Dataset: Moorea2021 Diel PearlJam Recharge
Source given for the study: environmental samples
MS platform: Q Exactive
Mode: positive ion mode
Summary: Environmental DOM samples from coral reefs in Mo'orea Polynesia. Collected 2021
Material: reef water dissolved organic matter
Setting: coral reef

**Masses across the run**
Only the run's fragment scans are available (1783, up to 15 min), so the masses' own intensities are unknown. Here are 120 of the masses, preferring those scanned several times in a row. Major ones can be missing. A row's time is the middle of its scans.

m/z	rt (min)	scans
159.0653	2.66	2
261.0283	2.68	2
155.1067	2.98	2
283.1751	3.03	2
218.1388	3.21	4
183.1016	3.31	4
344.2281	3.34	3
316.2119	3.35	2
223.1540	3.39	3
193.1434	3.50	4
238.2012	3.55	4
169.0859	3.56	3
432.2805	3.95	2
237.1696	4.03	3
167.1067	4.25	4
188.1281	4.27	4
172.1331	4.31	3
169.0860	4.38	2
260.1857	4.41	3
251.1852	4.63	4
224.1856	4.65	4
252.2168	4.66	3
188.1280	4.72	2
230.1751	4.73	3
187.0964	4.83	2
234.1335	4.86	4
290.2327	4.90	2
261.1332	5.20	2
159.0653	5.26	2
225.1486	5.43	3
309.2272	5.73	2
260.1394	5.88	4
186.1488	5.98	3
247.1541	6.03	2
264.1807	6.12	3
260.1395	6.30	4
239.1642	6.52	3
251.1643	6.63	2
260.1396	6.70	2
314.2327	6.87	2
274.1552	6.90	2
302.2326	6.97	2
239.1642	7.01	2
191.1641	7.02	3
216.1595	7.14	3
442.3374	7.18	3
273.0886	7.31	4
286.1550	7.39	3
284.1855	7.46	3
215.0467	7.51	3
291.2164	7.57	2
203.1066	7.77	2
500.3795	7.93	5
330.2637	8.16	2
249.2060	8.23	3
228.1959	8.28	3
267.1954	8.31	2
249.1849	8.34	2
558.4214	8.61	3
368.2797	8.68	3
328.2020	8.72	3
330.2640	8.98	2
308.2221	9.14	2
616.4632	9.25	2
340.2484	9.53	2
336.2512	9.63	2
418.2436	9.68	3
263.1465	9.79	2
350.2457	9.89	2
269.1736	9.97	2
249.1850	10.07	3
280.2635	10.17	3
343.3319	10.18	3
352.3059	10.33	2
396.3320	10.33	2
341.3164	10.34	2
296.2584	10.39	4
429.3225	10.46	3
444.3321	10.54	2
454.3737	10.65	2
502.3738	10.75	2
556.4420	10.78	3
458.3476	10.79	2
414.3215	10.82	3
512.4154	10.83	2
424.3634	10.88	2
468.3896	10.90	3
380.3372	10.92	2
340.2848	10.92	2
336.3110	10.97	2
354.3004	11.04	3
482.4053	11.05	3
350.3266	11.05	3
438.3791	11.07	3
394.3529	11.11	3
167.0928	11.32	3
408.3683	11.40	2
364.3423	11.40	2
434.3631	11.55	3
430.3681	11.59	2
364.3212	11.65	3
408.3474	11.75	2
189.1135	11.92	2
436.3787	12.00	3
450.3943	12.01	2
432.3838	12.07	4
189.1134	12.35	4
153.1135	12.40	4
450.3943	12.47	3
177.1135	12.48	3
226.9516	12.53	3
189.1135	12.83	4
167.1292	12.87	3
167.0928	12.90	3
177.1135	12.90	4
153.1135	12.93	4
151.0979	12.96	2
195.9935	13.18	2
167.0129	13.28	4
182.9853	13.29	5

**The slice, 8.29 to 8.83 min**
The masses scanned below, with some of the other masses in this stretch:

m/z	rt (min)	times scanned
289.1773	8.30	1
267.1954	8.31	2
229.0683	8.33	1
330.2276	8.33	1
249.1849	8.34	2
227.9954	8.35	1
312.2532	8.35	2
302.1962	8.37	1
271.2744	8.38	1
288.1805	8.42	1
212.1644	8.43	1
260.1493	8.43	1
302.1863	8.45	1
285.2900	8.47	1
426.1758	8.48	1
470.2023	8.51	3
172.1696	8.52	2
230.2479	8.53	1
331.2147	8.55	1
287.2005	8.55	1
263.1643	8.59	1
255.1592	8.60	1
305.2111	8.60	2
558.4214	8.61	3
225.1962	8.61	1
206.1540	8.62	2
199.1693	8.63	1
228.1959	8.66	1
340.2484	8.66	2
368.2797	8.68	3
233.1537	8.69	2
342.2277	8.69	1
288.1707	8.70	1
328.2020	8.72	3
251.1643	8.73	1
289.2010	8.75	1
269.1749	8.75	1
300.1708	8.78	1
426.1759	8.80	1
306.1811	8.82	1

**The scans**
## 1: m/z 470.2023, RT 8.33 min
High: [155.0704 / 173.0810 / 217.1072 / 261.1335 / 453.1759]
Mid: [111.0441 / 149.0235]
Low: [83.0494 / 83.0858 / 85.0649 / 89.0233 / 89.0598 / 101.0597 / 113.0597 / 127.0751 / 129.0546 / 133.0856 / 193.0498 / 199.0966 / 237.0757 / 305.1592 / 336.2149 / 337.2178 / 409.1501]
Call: Likely formula C22H28O10 ([M+NH4]+, ion C22H32NO10+). Class: Carboxylic acids and derivatives.
Chance of each structure for C22H28O10 [M+NH4]+: O=C1CCCCC(=O)OCCOCCOC(=O)c2ccccc2C(=O)OCCOCCO1 43% | O=C1CCCCC(=O)OCCOCCOC(=O)c2cccc(c2)C(=O)OCCOCCO1 5% | O=C1CCCCC(=O)OCCOC(=O)c2ccccc2C(=O)OCCOCCOCCO1 (in silico) 4% | not listed 48%
Fragment ions: 83.0494 C5H7O+ | 111.0441 C6H7O2+ | 129.0546 C6H9O3+ | 149.0235 C8H5O3+ | 155.0704 C8H11O3+ | 173.0810 C8H13O4+ | 193.0498 C10H9O4+ | 217.1072 C10H17O5+ | 261.1335 C12H21O6+ | 305.1592 C14H25O7+ | 453.1759 C22H29O10+ (loss of NH3)

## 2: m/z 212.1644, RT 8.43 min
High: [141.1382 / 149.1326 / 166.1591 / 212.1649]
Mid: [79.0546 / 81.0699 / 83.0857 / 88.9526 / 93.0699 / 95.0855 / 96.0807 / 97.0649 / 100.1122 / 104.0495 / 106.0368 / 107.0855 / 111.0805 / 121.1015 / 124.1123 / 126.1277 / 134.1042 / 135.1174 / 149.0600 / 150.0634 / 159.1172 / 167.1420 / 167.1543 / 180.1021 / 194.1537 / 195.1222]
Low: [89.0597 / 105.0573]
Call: Ion formula C12H22NO2+; adduct and structure open.
Fragment ions: 79.0546 C6H7+ | 81.0699 C6H9+ | 83.0857 C6H11+ | 93.0699 C7H9+ | 95.0855 C7H11+ | 96.0807 C6H10N+ | 97.0649 C6H9O+ | 100.1122 C6H14N+ | 104.0495 C7H6N+ | 105.0573 C7H7N+• | 107.0855 C8H11+ | 111.0805 C7H11O+ | 121.1015 C9H13+ (loss of C3H9NO2) | 124.1123 C8H14N+ (loss of C4H8O2) | 126.1277 C8H16N+ (loss of C4H6O2) | 135.1174 C10H15+ (loss of C2H7NO2) | 149.1326 C11H17+ (loss of CH5NO2) | 159.1172 C12H15+ (loss of 2 H2O + NH3) | 166.1591 C11H20N+ (loss of CH2O2) | 194.1537 C12H20NO+ (loss of H2O) | 212.1649 C12H22NO2+ precursor

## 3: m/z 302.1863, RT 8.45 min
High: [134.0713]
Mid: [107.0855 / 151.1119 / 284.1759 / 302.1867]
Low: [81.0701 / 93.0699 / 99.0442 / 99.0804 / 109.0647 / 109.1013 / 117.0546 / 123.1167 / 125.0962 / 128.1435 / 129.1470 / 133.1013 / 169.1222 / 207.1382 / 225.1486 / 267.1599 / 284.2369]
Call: Likely formula C17H23N3O2 ([M+H]+, ion C17H24N3O2+).
Fragment ions: 107.0855 C8H11+ | 109.1013 C8H13+ | 134.0713 C7H8N3+ | 151.1119 C10H15O+ | 284.1759 C17H22N3O+ (loss of H2O) | 302.1867 C17H24N3O2+ precursor

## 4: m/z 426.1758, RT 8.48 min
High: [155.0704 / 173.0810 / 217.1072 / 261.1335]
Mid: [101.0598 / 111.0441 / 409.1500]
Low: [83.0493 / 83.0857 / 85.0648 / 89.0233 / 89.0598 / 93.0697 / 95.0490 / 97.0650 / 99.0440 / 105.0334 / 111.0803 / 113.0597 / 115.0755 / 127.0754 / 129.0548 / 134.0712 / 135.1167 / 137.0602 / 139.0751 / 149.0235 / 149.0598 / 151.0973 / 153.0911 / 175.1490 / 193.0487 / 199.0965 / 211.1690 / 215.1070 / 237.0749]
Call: Likely formula C20H24O9 ([M+NH4]+, ion C20H28NO9+). Class: Carboxylic acids and derivatives.
Chance of each structure for C20H24O9 [M+NH4]+: O=C1CCCCC(=O)OCCOC(=O)c2ccccc2C(=O)OCCOCCO1 42% | O=C1CCCCC(=O)OCCOC(=O)c2cccc(c2)C(=O)OCCOCCO1 12% | not listed 46%
Fragment ions: 83.0493 C5H7O+ | 101.0598 C5H9O2+ | 111.0441 C6H7O2+ | 149.0235 C8H5O3+ | 155.0704 C8H11O3+ | 173.0810 C8H13O4+ | 217.1072 C10H17O5+ | 261.1335 C12H21O6+ | 409.1500 C20H25O9+ (loss of NH3)

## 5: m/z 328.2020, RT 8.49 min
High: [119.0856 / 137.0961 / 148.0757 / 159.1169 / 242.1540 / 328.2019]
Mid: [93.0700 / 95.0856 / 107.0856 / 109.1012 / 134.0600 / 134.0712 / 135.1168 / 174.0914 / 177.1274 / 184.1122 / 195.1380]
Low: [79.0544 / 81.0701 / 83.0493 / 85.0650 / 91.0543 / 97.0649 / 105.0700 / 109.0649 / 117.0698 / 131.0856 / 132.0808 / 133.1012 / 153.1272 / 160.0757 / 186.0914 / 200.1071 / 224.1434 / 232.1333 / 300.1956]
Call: Likely formula C19H25N3O2 ([M+H]+, ion C19H26N3O2+).
Fragment ions: 79.0544 C6H7+ | 81.0701 C6H9+ | 83.0493 C5H7O+ | 85.0650 C5H9O+ | 91.0543 C7H7+ | 93.0700 C7H9+ | 95.0856 C7H11+ | 97.0649 C6H9O+ | 105.0700 C8H9+ | 107.0856 C8H11+ | 109.0649 C7H9O+ | 109.1012 C8H13+ | 119.0856 C9H11+ | 131.0856 C10H11+ | 132.0808 C9H10N+ | 133.1012 C10H13+ | 134.0600 C8H8NO+ | 134.0712 C7H8N3+ | 135.1168 C10H15+ | 137.0961 C9H13O+ | 148.0757 C9H10NO+ | 159.1169 C12H15+ | 174.0914 C11H12NO+ | 177.1274 C12H17O+ | 184.1122 C13H14N+ | 186.0914 C12H12NO+ | 195.1380 C12H19O2+ | 224.1434 C16H18N+ | 232.1333 C14H18NO2+ (loss of C5H8N2) | 242.1540 C16H20NO+ (loss of C3H6N2O) | 328.2019 C19H26N3O2+ precursor

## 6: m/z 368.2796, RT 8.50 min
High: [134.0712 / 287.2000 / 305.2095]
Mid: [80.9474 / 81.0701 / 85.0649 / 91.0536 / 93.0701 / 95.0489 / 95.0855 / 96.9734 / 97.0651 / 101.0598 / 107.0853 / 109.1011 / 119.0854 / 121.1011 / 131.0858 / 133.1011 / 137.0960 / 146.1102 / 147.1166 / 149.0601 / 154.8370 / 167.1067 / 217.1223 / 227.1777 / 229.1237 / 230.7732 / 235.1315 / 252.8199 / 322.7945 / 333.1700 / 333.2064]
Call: Ion formula probably C21H38NO4+.
Fragment ions: 81.0701 C6H9+ | 85.0649 C5H9O+ | 91.0536 C7H7+ | 93.0701 C7H9+ | 95.0489 C6H7O+ | 95.0855 C7H11+ | 97.0651 C6H9O+ | 101.0598 C5H9O2+ | 107.0853 C8H11+ | 109.1011 C8H13+ | 119.0854 C9H11+ | 121.1011 C9H13+ | 131.0858 C10H11+ | 133.1011 C10H13+ | 137.0960 C9H13O+ | 147.1166 C11H15+ | 149.0601 C9H9O2+ | 167.1067 C10H15O2+ | 287.2000 C19H27O2+

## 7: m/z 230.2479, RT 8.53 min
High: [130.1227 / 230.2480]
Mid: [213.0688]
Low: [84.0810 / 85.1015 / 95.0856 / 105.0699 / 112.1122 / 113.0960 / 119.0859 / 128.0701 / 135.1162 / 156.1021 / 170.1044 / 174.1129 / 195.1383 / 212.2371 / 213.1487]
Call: Likely formula C14H31NO ([M+H]+, ion C14H32NO+).
Fragment ions: 112.1122 C7H14N+ | 130.1227 C7H16NO+ | 212.2371 C14H30N+ (loss of H2O) | 230.2480 C14H32NO+ precursor

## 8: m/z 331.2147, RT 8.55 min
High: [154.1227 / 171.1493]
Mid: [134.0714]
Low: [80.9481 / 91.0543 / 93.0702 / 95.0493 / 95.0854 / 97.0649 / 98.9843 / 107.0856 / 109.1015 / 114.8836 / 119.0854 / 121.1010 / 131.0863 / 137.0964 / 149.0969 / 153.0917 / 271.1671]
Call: Small ions: 171.1493 C9H19N2O+, 154.1227 C9H16NO+, 134.0714 C7H8N3+, 121.1010 C9H13+, 109.1015 C8H13+.

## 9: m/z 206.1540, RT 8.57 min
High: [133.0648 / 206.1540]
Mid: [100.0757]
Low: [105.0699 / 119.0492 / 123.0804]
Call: Likely formula C13H19NO ([M+H]+, ion C13H20NO+). Class: Benzene and substituted derivatives.
Fragment ions: 100.0757 C5H10NO+ | 105.0699 C8H9+ | 119.0492 C8H7O+ (loss of C5H13N) | 133.0648 C9H9O+ (loss of C4H11N) | 206.1540 C13H20NO+ precursor

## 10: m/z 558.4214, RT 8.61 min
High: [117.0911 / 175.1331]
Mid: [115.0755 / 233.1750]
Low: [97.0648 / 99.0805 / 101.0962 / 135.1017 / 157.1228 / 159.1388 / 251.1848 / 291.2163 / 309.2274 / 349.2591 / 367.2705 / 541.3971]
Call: Tentatively PPG (9), CC(O)COC(C)COC(C)COC(C)COC(C)COC(C)COC(C)COC(C)COC(C)CO (C27H56O10, [M+NH4]+). Class: Organooxygen compounds.
Chance of each structure for C27H56O10 [M+NH4]+: PPG (9), CC(O)COC(C)COC(C)COC(C)COC(C)COC(C)COC(C)COC(C)COC(C)CO 67% | not listed 33%
Fragment ions: 99.0805 C6H11O+ | 101.0962 C6H13O+ | 115.0755 C6H11O2+ | 117.0911 C6H13O2+ | 175.1331 C9H19O3+ | 233.1750 C12H25O4+ | 291.2163 C15H31O5+

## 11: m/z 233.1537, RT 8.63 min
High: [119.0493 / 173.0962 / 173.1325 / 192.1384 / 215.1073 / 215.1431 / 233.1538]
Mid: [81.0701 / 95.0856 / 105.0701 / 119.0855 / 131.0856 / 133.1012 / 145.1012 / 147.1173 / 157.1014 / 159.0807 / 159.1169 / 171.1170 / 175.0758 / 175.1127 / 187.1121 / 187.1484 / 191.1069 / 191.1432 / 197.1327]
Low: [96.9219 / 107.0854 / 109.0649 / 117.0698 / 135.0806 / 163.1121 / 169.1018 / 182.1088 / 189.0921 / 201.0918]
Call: Ion formula C15H21O2+; adduct and structure open.
Fragment ions: 81.0701 C6H9+ | 95.0856 C7H11+ | 105.0701 C8H9+ | 107.0854 C8H11+ | 109.0649 C7H9O+ | 117.0698 C9H9+ | 119.0493 C8H7O+ | 119.0855 C9H11+ | 131.0856 C10H11+ | 133.1012 C10H13+ | 135.0806 C9H11O+ (loss of C6H10O) | 145.1012 C11H13+ (loss of C4H8O2) | 147.1173 C11H15+ (loss of C4H6O2) | 157.1014 C12H13+ (loss of C3H8O2) | 159.0807 C11H11O+ (loss of C4H10O) | 159.1169 C12H15+ (loss of C3H6O2) | 163.1121 C11H15O+ (loss of C4H6O) | 169.1018 C13H13+ | 171.1170 C13H15+ (loss of C2H6O2) | 173.0962 C12H13O+ (loss of C3H8O) | 173.1325 C13H17+ (loss of C2H4O2) | 175.0758 C11H11O2+ (loss of C4H10) | 175.1127 C12H15O+ (loss of C3H6O) | 187.1121 C13H15O+ (loss of C2H6O) | 187.1484 C14H19+ (loss of CH2O2) | 189.0921 C12H13O2+ (loss of C3H8) | 191.1069 C12H15O2+ (loss of C3H6) | 191.1432 C13H19O+ (loss of C2H2O) | 197.1327 C15H17+ (loss of 2 H2O) | 215.1431 C15H19O+ (loss of H2O) | 233.1538 C15H21O2+ precursor

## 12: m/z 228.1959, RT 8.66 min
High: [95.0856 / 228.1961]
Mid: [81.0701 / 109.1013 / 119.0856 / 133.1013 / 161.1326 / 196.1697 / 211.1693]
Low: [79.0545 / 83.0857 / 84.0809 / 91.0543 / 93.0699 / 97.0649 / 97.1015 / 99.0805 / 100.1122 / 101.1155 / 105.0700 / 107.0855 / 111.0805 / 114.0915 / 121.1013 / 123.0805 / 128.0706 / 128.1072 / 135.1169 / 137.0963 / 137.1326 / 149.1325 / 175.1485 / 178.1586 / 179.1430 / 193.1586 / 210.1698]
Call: Ion formula C13H26NO2+; adduct and structure open.
Fragment ions: 79.0545 C6H7+ | 81.0701 C6H9+ | 83.0857 C6H11+ | 84.0809 C5H10N+ | 91.0543 C7H7+ | 93.0699 C7H9+ | 95.0856 C7H11+ | 97.0649 C6H9O+ | 97.1015 C7H13+ | 99.0805 C6H11O+ | 100.1122 C6H14N+ | 105.0700 C8H9+ | 107.0855 C8H11+ | 109.1013 C8H13+ | 111.0805 C7H11O+ | 114.0915 C6H12NO+ | 119.0856 C9H11+ | 121.1013 C9H13+ | 123.0805 C8H11O+ | 128.0706 C6H10NO2+ | 128.1072 C7H14NO+ | 133.1013 C10H13+ | 135.1169 C10H15+ | 137.1326 C10H17+ (loss of C3H9NO2) | 149.1325 C11H17+ | 161.1326 C12H17+ | 175.1485 C13H19+ (loss of 2 H2O + NH3) | 178.1586 C12H20N+ | 179.1430 C12H19O+ | 193.1586 C13H21O+ (loss of H2O + NH3) | 196.1697 C12H22NO+ (loss of CH4O) | 211.1693 C13H23O2+ (loss of NH3) | 228.1961 C13H26NO2+ precursor

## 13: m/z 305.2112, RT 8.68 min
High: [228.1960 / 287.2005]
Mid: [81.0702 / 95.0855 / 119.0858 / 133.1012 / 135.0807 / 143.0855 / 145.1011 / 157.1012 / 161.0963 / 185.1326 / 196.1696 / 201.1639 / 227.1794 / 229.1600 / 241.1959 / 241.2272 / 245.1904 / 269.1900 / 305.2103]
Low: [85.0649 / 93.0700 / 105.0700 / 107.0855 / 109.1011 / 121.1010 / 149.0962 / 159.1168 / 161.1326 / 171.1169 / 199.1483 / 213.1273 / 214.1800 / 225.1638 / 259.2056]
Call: Ion formula C19H29O3+; adduct and structure open.
Fragment ions: 81.0702 C6H9+ | 85.0649 C5H9O+ | 93.0700 C7H9+ | 95.0855 C7H11+ | 105.0700 C8H9+ | 107.0855 C8H11+ | 109.1011 C8H13+ | 119.0858 C9H11+ | 121.1010 C9H13+ | 133.1012 C10H13+ | 135.0807 C9H11O+ | 143.0855 C11H11+ | 145.1011 C11H13+ | 149.0962 C10H13O+ | 157.1012 C12H13+ | 159.1168 C12H15+ | 161.0963 C11H13O+ | 161.1326 C12H17+ | 171.1169 C13H15+ | 185.1326 C14H17+ | 199.1483 C15H19+ | 201.1639 C15H21+ | 225.1638 C17H21+ | 227.1794 C17H23+ (loss of C2H6O3) | 241.1959 C18H25+ (loss of CH2O2 + H2O) | 245.1904 C17H25O+ (loss of C2H4O2) | 259.2056 C18H27O+ (loss of CH2O2) | 269.1900 C19H25O+ (loss of 2 H2O) | 287.2005 C19H27O2+ (loss of H2O) | 305.2103 C19H29O3+ precursor

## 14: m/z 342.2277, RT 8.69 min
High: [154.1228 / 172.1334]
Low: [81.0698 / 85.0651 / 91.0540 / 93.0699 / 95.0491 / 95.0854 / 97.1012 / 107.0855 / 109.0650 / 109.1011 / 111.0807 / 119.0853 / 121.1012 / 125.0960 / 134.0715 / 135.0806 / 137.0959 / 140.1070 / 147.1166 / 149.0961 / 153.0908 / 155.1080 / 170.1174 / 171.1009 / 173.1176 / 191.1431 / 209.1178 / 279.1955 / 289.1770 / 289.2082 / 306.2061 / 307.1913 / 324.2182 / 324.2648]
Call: Likely formula C18H31NO5 ([M+H]+, ion C18H32NO5+).
Chance of each structure for C18H31NO5 [M+H]+: O=C(O)CCCCCCCC(=O)NCC1(CC(=O)O)CCCCC1 (in silico) 12% | not listed 88%
Fragment ions: 109.1011 C8H13+ | 153.0908 C9H13O2+ | 154.1228 C9H16NO+ | 172.1334 C9H18NO2+ | 306.2061 C18H28NO3+ (loss of 2 H2O)

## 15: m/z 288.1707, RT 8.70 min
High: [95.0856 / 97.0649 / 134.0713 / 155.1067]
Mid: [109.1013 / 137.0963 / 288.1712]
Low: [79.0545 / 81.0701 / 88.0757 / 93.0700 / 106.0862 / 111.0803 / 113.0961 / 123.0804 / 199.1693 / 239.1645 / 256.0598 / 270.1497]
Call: Likely formula C16H21N3O2 ([M+H]+, ion C16H22N3O2+).
Fragment ions: 95.0856 C7H11+ | 97.0649 C6H9O+ | 109.1013 C8H13+ | 113.0961 C7H13O+ | 134.0713 C7H8N3+ | 137.0963 C9H13O+ | 155.1067 C9H15O2+ | 288.1712 C16H22N3O2+ precursor

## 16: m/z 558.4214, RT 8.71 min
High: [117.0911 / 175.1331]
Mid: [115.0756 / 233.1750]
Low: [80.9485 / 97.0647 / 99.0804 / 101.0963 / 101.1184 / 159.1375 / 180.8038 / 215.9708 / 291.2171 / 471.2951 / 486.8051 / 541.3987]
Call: Tentatively PPG (9), CC(O)COC(C)COC(C)COC(C)COC(C)COC(C)COC(C)COC(C)COC(C)CO (C27H56O10, [M+NH4]+). Class: Organooxygen compounds.
Chance of each structure for C27H56O10 [M+NH4]+: PPG (9), CC(O)COC(C)COC(C)COC(C)COC(C)COC(C)COC(C)COC(C)COC(C)CO 67% | not listed 33%
Fragment ions: 99.0804 C6H11O+ | 101.0963 C6H13O+ | 115.0756 C6H11O2+ | 117.0911 C6H13O2+ | 175.1331 C9H19O3+ | 233.1750 C12H25O4+ | 291.2171 C15H31O5+

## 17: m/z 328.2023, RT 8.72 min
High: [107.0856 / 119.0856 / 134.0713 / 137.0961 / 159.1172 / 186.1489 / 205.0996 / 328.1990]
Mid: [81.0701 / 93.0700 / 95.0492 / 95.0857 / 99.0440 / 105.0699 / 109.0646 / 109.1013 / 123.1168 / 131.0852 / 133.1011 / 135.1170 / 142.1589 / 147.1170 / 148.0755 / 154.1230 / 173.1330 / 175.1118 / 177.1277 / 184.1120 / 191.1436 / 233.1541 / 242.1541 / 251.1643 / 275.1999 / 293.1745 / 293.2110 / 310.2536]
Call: Likely formula C19H25N3O2 ([M+H]+, ion C19H26N3O2+). A better scan would help confirm this.
Fragment ions: 81.0701 C6H9+ | 93.0700 C7H9+ | 95.0492 C6H7O+ | 95.0857 C7H11+ | 99.0440 C5H7O2+ | 105.0699 C8H9+ | 107.0856 C8H11+ | 109.0646 C7H9O+ | 109.1013 C8H13+ | 119.0856 C9H11+ | 123.1168 C9H15+ | 131.0852 C10H11+ | 133.1011 C10H13+ | 134.0713 C7H8N3+ | 135.1170 C10H15+ | 137.0961 C9H13O+ | 142.1589 C9H20N+ | 147.1170 C11H15+ | 148.0755 C9H10NO+ | 154.1230 C9H16NO+ | 159.1172 C12H15+ | 173.1330 C13H17+ | 175.1118 C12H15O+ | 177.1277 C12H17O+ | 184.1120 C13H14N+ | 186.1489 C10H20NO2+ | 191.1436 C13H19O+ | 233.1541 C15H21O2+ (loss of C4H5N3) | 242.1541 C16H20NO+ (loss of C3H6N2O) | 275.1999 C16H25N3O+• | 328.1990 C19H26N3O2+ precursor

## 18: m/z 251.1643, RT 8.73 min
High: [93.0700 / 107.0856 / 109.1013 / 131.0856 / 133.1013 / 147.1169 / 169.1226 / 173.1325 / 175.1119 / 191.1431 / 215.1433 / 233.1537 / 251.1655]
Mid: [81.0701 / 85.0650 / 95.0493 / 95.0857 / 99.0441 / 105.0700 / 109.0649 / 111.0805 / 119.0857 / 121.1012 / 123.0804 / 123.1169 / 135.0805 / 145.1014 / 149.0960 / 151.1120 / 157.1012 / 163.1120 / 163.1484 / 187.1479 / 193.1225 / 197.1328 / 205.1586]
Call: Level 3: related to the [M+H-H2O]+ ion of 5-hydroxyculmorin, CC1(C)C(O)CCC2(C)C3C(O)CC2(C)C(O)C31, with +O -H2 (+13.9793 Da). Ion formula C15H23O3+. The formula is firmer than the structure.
Fragment ions: 81.0701 C6H9+ | 85.0650 C5H9O+ | 93.0700 C7H9+ | 95.0493 C6H7O+ | 95.0857 C7H11+ | 99.0441 C5H7O2+ | 105.0700 C8H9+ | 107.0856 C8H11+ | 109.0649 C7H9O+ | 109.1013 C8H13+ | 111.0805 C7H11O+ | 119.0857 C9H11+ | 121.1012 C9H13+ | 123.0804 C8H11O+ | 123.1169 C9H15+ | 131.0856 C10H11+ | 133.1013 C10H13+ | 135.0805 C9H11O+ | 145.1014 C11H13+ | 147.1169 C11H15+ | 149.0960 C10H13O+ | 151.1120 C10H15O+ | 163.1120 C11H15O+ (loss of C4H8O2) | 173.1325 C13H17+ (loss of C2H6O3) | 175.1119 C12H15O+ (loss of C3H8O2) | 191.1431 C13H19O+ (loss of C2H4O2) | 205.1586 C14H21O+ (loss of CH2O2) | 215.1433 C15H19O+ (loss of 2 H2O) | 233.1537 C15H21O2+ (loss of H2O) | 251.1655 C15H23O3+ precursor

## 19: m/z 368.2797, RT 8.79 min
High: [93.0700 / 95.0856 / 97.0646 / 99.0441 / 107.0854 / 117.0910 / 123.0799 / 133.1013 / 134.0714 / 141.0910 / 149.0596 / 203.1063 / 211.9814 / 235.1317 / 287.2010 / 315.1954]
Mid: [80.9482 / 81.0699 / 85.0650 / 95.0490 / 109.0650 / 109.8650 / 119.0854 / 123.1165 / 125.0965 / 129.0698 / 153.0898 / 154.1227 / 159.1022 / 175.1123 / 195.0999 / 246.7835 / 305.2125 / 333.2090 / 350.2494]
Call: Ion formula probably C21H38NO4+.
Fragment ions: 81.0699 C6H9+ | 85.0650 C5H9O+ | 93.0700 C7H9+ | 95.0490 C6H7O+ | 95.0856 C7H11+ | 97.0646 C6H9O+ | 99.0441 C5H7O2+ | 107.0854 C8H11+ | 109.0650 C7H9O+ | 117.0910 C6H13O2+ | 119.0854 C9H11+ | 123.0799 C8H11O+ | 123.1165 C9H15+ | 125.0965 C8H13O+ | 129.0698 C10H9+ | 133.1013 C10H13+ | 141.0910 C8H13O2+ | 149.0596 C9H9O2+ | 154.1227 C9H16NO+ | 159.1022 C8H15O3+ | 175.1123 C12H15O+ | 287.2010 C19H27O2+

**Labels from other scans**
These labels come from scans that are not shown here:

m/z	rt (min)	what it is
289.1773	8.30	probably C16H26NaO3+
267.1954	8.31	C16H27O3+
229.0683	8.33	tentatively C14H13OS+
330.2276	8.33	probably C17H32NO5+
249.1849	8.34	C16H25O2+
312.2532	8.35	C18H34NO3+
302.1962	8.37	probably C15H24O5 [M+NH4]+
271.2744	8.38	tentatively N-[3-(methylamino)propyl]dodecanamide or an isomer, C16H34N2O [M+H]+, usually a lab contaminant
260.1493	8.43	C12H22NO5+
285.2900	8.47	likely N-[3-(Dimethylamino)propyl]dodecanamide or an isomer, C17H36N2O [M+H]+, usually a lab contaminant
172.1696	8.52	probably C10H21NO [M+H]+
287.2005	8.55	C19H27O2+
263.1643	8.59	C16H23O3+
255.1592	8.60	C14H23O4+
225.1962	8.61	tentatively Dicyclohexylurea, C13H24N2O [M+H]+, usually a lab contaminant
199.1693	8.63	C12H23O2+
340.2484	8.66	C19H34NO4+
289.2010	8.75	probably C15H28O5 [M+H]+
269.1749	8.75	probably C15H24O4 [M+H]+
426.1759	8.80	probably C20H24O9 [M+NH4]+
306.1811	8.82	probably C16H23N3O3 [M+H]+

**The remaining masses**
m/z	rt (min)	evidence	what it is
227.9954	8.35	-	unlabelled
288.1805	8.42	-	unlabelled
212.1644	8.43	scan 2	C12H22NO2+
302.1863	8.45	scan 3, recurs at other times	probably C17H23N3O2 [M+H]+ (perhaps background, or a peak's tail)
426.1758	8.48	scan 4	probably C20H24O9 [M+NH4]+
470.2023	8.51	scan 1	probably C22H28O10 [M+NH4]+
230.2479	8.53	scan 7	probably C14H31NO [M+H]+
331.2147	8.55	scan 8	unlabelled
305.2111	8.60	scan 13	C19H29O3+
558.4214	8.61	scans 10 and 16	tentatively PPG (9), C27H56O10 [M+NH4]+, usually a lab contaminant
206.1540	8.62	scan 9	probably C13H19NO [M+H]+
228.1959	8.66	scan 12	C13H26NO2+
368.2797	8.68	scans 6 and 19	tentatively C21H38NO4+
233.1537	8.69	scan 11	C15H21O2+
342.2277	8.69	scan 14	probably C18H31NO5 [M+H]+
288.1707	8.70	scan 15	probably C16H21N3O2 [M+H]+
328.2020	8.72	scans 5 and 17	probably C19H25N3O2 [M+H]+
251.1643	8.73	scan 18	C15H23O3+
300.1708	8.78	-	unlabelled